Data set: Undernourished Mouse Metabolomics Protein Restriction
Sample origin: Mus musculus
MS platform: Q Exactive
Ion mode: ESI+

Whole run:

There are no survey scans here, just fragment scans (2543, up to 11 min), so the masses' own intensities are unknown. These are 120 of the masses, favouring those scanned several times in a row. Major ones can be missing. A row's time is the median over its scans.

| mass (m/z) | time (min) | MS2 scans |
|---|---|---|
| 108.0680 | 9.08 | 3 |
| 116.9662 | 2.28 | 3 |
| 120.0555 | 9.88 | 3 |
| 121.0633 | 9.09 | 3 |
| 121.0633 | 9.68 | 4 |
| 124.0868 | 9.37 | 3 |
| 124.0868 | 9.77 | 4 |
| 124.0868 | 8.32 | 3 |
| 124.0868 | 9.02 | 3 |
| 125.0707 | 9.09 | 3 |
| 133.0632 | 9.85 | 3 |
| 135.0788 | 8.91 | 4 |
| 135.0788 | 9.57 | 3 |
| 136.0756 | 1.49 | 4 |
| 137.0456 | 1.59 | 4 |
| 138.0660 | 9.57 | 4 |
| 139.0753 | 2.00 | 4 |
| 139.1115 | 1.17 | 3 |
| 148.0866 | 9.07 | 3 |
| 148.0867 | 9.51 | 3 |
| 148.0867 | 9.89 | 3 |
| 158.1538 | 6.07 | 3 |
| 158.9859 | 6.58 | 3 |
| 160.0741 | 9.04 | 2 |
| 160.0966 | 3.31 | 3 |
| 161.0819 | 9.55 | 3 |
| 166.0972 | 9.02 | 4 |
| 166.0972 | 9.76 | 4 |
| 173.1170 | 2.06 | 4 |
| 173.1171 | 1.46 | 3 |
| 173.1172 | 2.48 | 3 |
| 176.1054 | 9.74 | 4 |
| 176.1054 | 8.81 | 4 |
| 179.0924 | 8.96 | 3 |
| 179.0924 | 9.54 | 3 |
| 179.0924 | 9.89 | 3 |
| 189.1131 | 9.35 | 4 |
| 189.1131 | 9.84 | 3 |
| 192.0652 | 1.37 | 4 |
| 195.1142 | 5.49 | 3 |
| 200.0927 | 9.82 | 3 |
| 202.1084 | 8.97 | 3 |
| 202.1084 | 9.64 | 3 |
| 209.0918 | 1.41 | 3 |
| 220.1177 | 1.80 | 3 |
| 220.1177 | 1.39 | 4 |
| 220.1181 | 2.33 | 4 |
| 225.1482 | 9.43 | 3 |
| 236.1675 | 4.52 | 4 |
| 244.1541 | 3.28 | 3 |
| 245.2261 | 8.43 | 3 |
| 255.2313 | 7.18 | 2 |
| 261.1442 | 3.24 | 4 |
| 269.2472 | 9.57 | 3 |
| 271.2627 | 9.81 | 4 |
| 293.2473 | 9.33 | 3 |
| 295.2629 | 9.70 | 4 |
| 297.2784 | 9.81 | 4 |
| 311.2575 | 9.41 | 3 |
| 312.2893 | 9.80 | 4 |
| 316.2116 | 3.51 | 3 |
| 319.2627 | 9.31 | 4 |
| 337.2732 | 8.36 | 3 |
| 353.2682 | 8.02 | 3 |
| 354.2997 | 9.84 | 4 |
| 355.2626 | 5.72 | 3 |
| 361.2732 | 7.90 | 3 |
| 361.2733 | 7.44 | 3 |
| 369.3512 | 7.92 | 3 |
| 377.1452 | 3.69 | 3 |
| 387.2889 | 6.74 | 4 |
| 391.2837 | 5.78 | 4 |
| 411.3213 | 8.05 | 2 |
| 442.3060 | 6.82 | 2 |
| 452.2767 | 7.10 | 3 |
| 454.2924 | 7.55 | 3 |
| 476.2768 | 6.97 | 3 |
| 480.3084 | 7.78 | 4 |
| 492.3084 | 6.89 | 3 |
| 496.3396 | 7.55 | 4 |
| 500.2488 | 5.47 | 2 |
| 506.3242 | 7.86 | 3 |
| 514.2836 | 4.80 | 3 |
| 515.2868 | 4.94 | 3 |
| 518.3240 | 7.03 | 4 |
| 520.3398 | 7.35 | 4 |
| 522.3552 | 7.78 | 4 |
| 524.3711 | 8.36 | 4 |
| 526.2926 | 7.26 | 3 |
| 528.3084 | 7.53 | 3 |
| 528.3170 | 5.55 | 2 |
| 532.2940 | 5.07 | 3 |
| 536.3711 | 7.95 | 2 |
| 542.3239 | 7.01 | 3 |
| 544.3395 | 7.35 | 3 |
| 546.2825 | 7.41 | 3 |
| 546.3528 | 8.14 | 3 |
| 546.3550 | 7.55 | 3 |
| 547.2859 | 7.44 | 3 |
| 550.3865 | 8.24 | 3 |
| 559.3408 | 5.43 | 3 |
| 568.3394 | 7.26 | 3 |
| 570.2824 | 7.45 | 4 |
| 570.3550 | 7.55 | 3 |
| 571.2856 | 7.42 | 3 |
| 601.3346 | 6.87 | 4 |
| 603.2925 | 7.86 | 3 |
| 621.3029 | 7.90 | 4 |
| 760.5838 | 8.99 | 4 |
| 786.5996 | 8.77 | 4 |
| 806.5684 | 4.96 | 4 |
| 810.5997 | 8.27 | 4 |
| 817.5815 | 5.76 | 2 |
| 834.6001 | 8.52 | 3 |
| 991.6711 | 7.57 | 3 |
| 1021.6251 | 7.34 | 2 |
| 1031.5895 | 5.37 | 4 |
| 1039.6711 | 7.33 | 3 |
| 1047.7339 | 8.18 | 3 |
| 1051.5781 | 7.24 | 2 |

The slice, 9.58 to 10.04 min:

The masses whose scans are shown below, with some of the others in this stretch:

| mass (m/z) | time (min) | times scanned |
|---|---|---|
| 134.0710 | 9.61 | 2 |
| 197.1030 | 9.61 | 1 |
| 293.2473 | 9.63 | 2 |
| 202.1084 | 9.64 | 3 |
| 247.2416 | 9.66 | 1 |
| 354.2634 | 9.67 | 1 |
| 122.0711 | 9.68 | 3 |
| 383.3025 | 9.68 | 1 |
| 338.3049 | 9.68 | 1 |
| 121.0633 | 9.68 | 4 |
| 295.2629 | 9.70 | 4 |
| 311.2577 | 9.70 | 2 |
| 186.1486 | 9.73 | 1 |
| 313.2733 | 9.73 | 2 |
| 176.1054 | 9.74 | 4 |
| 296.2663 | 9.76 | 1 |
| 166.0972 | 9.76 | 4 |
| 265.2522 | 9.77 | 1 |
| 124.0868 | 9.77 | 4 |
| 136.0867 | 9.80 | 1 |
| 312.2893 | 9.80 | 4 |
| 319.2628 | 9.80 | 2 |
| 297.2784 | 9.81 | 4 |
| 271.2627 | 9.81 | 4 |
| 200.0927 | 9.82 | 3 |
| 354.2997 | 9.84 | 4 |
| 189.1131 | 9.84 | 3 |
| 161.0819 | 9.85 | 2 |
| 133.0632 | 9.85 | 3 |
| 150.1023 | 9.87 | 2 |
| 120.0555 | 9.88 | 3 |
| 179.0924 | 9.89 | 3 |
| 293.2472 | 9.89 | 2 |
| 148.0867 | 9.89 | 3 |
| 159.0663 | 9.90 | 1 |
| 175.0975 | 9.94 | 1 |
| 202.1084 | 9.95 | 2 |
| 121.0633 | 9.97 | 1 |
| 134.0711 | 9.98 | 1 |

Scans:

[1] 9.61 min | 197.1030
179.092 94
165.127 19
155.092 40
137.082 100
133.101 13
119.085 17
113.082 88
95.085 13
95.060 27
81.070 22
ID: Ion C8H13N4O2+, likely [M+H]+ of C8H12N4O2; structure open.
Annotated peaks:
  81.070 C6H9+ loss of C2H4N4O2
  95.060 C5H7N2+ loss of C3H6N2O2
  113.082 C4H9N4+ loss of C4H4O2
  137.082 C6H9N4+ loss of C2H4O2
  155.092 C6H11N4O+ loss of C2H2O
  179.092 C8H11N4O+ loss of H2O

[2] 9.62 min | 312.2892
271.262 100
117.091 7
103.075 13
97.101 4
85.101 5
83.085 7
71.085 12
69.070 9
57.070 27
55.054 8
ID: Ion formula probably C19H38NO2+.
Annotated peaks:
  55.054 C4H7+
  57.070 C4H9+
  69.070 C5H9+
  71.085 C5H11+
  83.085 C6H11+
  85.101 C6H13+
  97.101 C7H13+
  103.075 C5H11O2+
  117.091 C6H13O2+ loss of C13H25N
  271.262 C17H35O2+ loss of C2H3N

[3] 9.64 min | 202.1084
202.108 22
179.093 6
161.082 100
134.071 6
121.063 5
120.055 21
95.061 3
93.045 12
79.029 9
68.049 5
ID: Composition C10H12N5+; not identified further.
Annotated peaks:
  68.049 C4H6N+ loss of C6H6N4
  79.029 C4H3N2+ loss of C6H9N3
  93.045 C5H5N2+ loss of C5H7N3
  120.055 C6H6N3+ loss of C4H6N2
  134.071 C7H8N3+ loss of C3H4N2
  161.082 C8H9N4+ loss of C2H3N
  202.108 C10H12N5+ (precursor)

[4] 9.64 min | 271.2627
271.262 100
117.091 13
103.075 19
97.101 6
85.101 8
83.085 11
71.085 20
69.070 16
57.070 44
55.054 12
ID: Composition C17H35O2+; not identified further. Likely class: Fatty Acyls.
Annotated peaks:
  55.054 C4H7+
  57.070 C4H9+
  69.070 C5H9+
  71.085 C5H11+
  83.085 C6H11+ loss of C11H24O2
  85.101 C6H13+ loss of C11H22O2
  97.101 C7H13+ loss of C10H22O2
  103.075 C5H11O2+ loss of C12H24
  117.091 C6H13O2+ loss of C11H22
  271.262 C17H35O2+ (precursor)

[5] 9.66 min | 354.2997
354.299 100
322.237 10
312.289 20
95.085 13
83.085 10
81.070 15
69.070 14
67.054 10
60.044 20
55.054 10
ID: Ion C21H40NO3+, likely [M+H]+ of C21H39NO3; structure open. Likely class: Fatty Acyls.
Annotated peaks:
  55.054 C4H7+
  60.044 C2H6NO+
  67.054 C5H7+
  69.070 C5H9+
  81.070 C6H9+
  83.085 C6H11+
  95.085 C7H11+
  312.289 C19H38NO2+ loss of C2H2O
  354.299 C21H40NO3+ (precursor)
Chance of each structure:
  methyl 10-acetamido-9-hydroxyoctadecanoate, CCCCCCCCC(NC(C)=O)C(O)CCCCCCCC(=O)OC as [M+H-H2O]+, p=18%
  CCCCCCCCC1N=C(C)OC1CCCCCCCC(=O)OC as [M+H]+, p=8%
  methyl 8-[(2S,3R)-1-acetyl-3-octylaziridin-2-yl]octanoate, CCCCCCCCC1C(CCCCCCCC(=O)OC)N1C(C)=O as [M+H]+, p=7%
  CCCCCCCCC1OC(C)=NC1CCCCCCCC(=O)OC as [M+H]+, p=6%
  none of these, p=61%

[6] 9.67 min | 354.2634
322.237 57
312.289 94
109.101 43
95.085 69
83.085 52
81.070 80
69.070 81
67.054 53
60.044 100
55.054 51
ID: Composition C20H36NO4+; not identified further.
Annotated peaks:
  55.054 C4H7+
  60.044 C2H6NO+
  67.054 C5H7+
  69.070 C5H9+
  81.070 C6H9+
  83.085 C6H11+
  95.085 C7H11+
  109.101 C8H13+
  322.237 C19H32NO3+ loss of CH4O

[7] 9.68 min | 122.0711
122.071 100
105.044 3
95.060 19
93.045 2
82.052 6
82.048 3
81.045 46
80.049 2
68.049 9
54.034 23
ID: Composition C6H8N3+; not identified further.
Annotated peaks:
  54.034 C3H4N+ loss of C3H4N2
  68.049 C4H6N+ loss of C2H2N2
  80.049 C5H6N+ loss of CH2N2
  81.045 C4H5N2+ loss of C2H3N
  93.045 C5H5N2+ loss of CH3N
  95.060 C5H7N2+ loss of HCN
  105.044 C6H5N2+ loss of NH3
  122.071 C6H8N3+ (precursor)

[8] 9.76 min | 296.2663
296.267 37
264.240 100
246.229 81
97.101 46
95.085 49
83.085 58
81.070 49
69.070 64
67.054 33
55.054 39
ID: Composition C19H35O2+; not identified further. Likely class: Fatty Acyls. The selected precursor is its M+1 isotope peak.

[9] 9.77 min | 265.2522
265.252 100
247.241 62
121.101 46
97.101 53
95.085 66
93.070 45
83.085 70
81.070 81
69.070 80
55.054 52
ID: Composition C18H33O+; not identified further. Likely class: Fatty Acyls.
Annotated peaks:
  55.054 C4H7+
  69.070 C5H9+ loss of C13H24O
  81.070 C6H9+ loss of C12H24O
  83.085 C6H11+ loss of C12H22O
  93.070 C7H9+ loss of C11H24O
  95.085 C7H11+ loss of C11H22O
  97.101 C7H13+ loss of C11H20O
  121.101 C9H13+ loss of C9H20O
  247.241 C18H31+ loss of H2O
  265.252 C18H33O+ (precursor)

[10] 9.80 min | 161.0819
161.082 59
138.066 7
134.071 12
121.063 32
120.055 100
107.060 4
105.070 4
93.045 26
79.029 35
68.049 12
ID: Composition C8H9N4+; not identified further.
Annotated peaks:
  68.049 C4H6N+ loss of C4H3N3
  79.029 C4H3N2+ loss of C4H6N2
  93.045 C5H5N2+ loss of C3H4N2
  107.060 C6H7N2+ loss of C2H2N2
  120.055 C6H6N3+ loss of C2H3N
  121.063 C6H7N3+•
  134.071 C7H8N3+ loss of HCN
  161.082 C8H9N4+ (precursor)

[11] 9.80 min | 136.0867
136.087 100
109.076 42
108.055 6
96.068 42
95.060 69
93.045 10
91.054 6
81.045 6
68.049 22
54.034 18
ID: Composition C7H10N3+; not identified further.
Annotated peaks:
  54.034 C3H4N+ loss of C4H6N2
  68.049 C4H6N+ loss of C3H4N2
  81.045 C4H5N2+ loss of C3H5N
  93.045 C5H5N2+ loss of C2H5N
  95.060 C5H7N2+ loss of C2H3N
  108.055 C5H6N3+ loss of C2H4
  109.076 C6H9N2+ loss of HCN
  136.087 C7H10N3+ (precursor)

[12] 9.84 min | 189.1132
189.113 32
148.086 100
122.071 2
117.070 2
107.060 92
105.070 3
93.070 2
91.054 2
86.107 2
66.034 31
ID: Composition C10H13N4+; not identified further.
Annotated peaks:
  66.034 C4H4N+ loss of C6H9N3
  107.060 C6H7N2+ loss of C4H6N2
  148.086 C8H10N3+ loss of C2H3N
  189.113 C10H13N4+ (precursor)

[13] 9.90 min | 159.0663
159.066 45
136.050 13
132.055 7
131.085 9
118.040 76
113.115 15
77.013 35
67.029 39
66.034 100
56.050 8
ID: Composition C8H7N4+; not identified further.
Annotated peaks:
  66.034 C4H4N+ loss of C4H3N3
  67.029 C3H3N2+ loss of C5H4N2
  77.013 C4HN2+ loss of C4H6N2
  118.040 C6H4N3+ loss of C2H3N
  132.055 C7H6N3+ loss of HCN
  159.066 C8H7N4+ (precursor)

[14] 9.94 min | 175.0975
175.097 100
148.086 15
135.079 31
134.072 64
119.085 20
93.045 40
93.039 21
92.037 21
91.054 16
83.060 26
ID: Composition C9H11N4+; not identified further.
Annotated peaks:
  83.060 C4H7N2+ loss of C5H4N2
  91.054 C7H7+ loss of C2H4N4
  92.037 C5H4N2+•
  93.045 C5H5N2+ loss of C4H6N2
  134.072 C7H8N3+ loss of C2H3N
  135.079 C7H9N3+•
  175.097 C9H11N4+ (precursor)

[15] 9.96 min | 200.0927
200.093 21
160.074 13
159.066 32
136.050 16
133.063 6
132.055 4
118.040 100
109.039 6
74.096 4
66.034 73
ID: Composition C10H10N5+; not identified further.
Annotated peaks:
  66.034 C4H4N+ loss of C6H6N4
  118.040 C6H4N3+ loss of C4H6N2
  159.066 C8H7N4+ loss of C2H3N
  160.074 C8H8N4+•
  200.093 C10H10N5+ (precursor)

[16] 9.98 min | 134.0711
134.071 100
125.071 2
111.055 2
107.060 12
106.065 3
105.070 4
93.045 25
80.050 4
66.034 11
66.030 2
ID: Composition C7H8N3+; not identified further.
Annotated peaks:
  66.034 C4H4N+ loss of C3H4N2
  80.050 C5H6N+ loss of C2H2N2
  93.045 C5H5N2+ loss of C2H3N
  107.060 C6H7N2+ loss of HCN
  134.071 C7H8N3+ (precursor)

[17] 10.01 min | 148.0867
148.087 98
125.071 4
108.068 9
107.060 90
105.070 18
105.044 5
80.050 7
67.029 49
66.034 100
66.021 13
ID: Composition C8H10N3+; not identified further.
Annotated peaks:
  66.021 C3H2N2+•
  66.034 C4H4N+ loss of C4H6N2
  67.029 C3H3N2+ loss of C5H7N
  80.050 C5H6N+ loss of C3H4N2
  105.044 C6H5N2+ loss of C2H5N
  107.060 C6H7N2+ loss of C2H3N
  148.087 C8H10N3+ (precursor)

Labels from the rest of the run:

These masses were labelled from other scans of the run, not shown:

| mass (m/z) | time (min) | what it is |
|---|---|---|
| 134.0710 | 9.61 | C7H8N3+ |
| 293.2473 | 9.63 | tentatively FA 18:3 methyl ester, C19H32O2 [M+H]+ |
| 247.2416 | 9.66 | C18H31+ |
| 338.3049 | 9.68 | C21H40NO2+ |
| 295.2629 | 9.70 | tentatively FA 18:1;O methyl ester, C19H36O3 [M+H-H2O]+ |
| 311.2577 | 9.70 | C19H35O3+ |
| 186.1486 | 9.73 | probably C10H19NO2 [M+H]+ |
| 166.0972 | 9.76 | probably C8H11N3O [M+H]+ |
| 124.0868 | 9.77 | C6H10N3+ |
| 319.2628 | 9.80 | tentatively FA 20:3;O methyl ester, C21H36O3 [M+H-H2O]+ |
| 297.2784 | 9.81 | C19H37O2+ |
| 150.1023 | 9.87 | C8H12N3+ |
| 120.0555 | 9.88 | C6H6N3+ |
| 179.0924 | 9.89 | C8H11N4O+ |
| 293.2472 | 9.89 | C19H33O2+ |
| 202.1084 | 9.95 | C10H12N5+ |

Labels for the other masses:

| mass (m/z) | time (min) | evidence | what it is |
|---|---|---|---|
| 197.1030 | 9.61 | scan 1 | probably C8H12N4O2 [M+H]+ |
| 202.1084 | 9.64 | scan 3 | C10H12N5+ |
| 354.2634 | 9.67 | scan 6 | C20H36NO4+ |
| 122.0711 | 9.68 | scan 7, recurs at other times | C6H8N3+ (perhaps background, or a peak's tail) |
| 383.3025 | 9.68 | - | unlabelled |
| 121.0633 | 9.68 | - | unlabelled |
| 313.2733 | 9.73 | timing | probably [M+H]+ of the molecule that gives 295.2629 (tentatively FA 18:1;O methyl ester) |
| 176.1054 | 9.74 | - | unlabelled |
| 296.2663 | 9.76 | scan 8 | perhaps an isotope peak of C19H35O2+ |
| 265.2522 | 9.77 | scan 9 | C18H33O+ |
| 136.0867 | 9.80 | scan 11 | C7H10N3+ |
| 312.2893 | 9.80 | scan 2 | tentatively C19H38NO2+ |
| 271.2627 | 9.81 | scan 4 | C17H35O2+ |
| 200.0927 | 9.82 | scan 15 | C10H10N5+ |
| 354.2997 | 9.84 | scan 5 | probably C21H39NO3 [M+H]+ |
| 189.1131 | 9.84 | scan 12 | C10H13N4+ |
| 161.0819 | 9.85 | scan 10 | C8H9N4+ |
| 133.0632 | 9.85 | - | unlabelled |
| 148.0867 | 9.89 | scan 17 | C8H10N3+ |
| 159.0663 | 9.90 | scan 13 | C8H7N4+ |
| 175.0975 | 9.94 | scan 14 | C9H11N4+ |
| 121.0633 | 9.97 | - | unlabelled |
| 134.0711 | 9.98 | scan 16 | C7H8N3+ |

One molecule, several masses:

- At 9.70 min, 2 masses probably come from one molecule, tentatively FA 18:1;O methyl ester (C19H36O3): 295.2629 [M+H-H2O]+ and 313.2733 [M+H]+.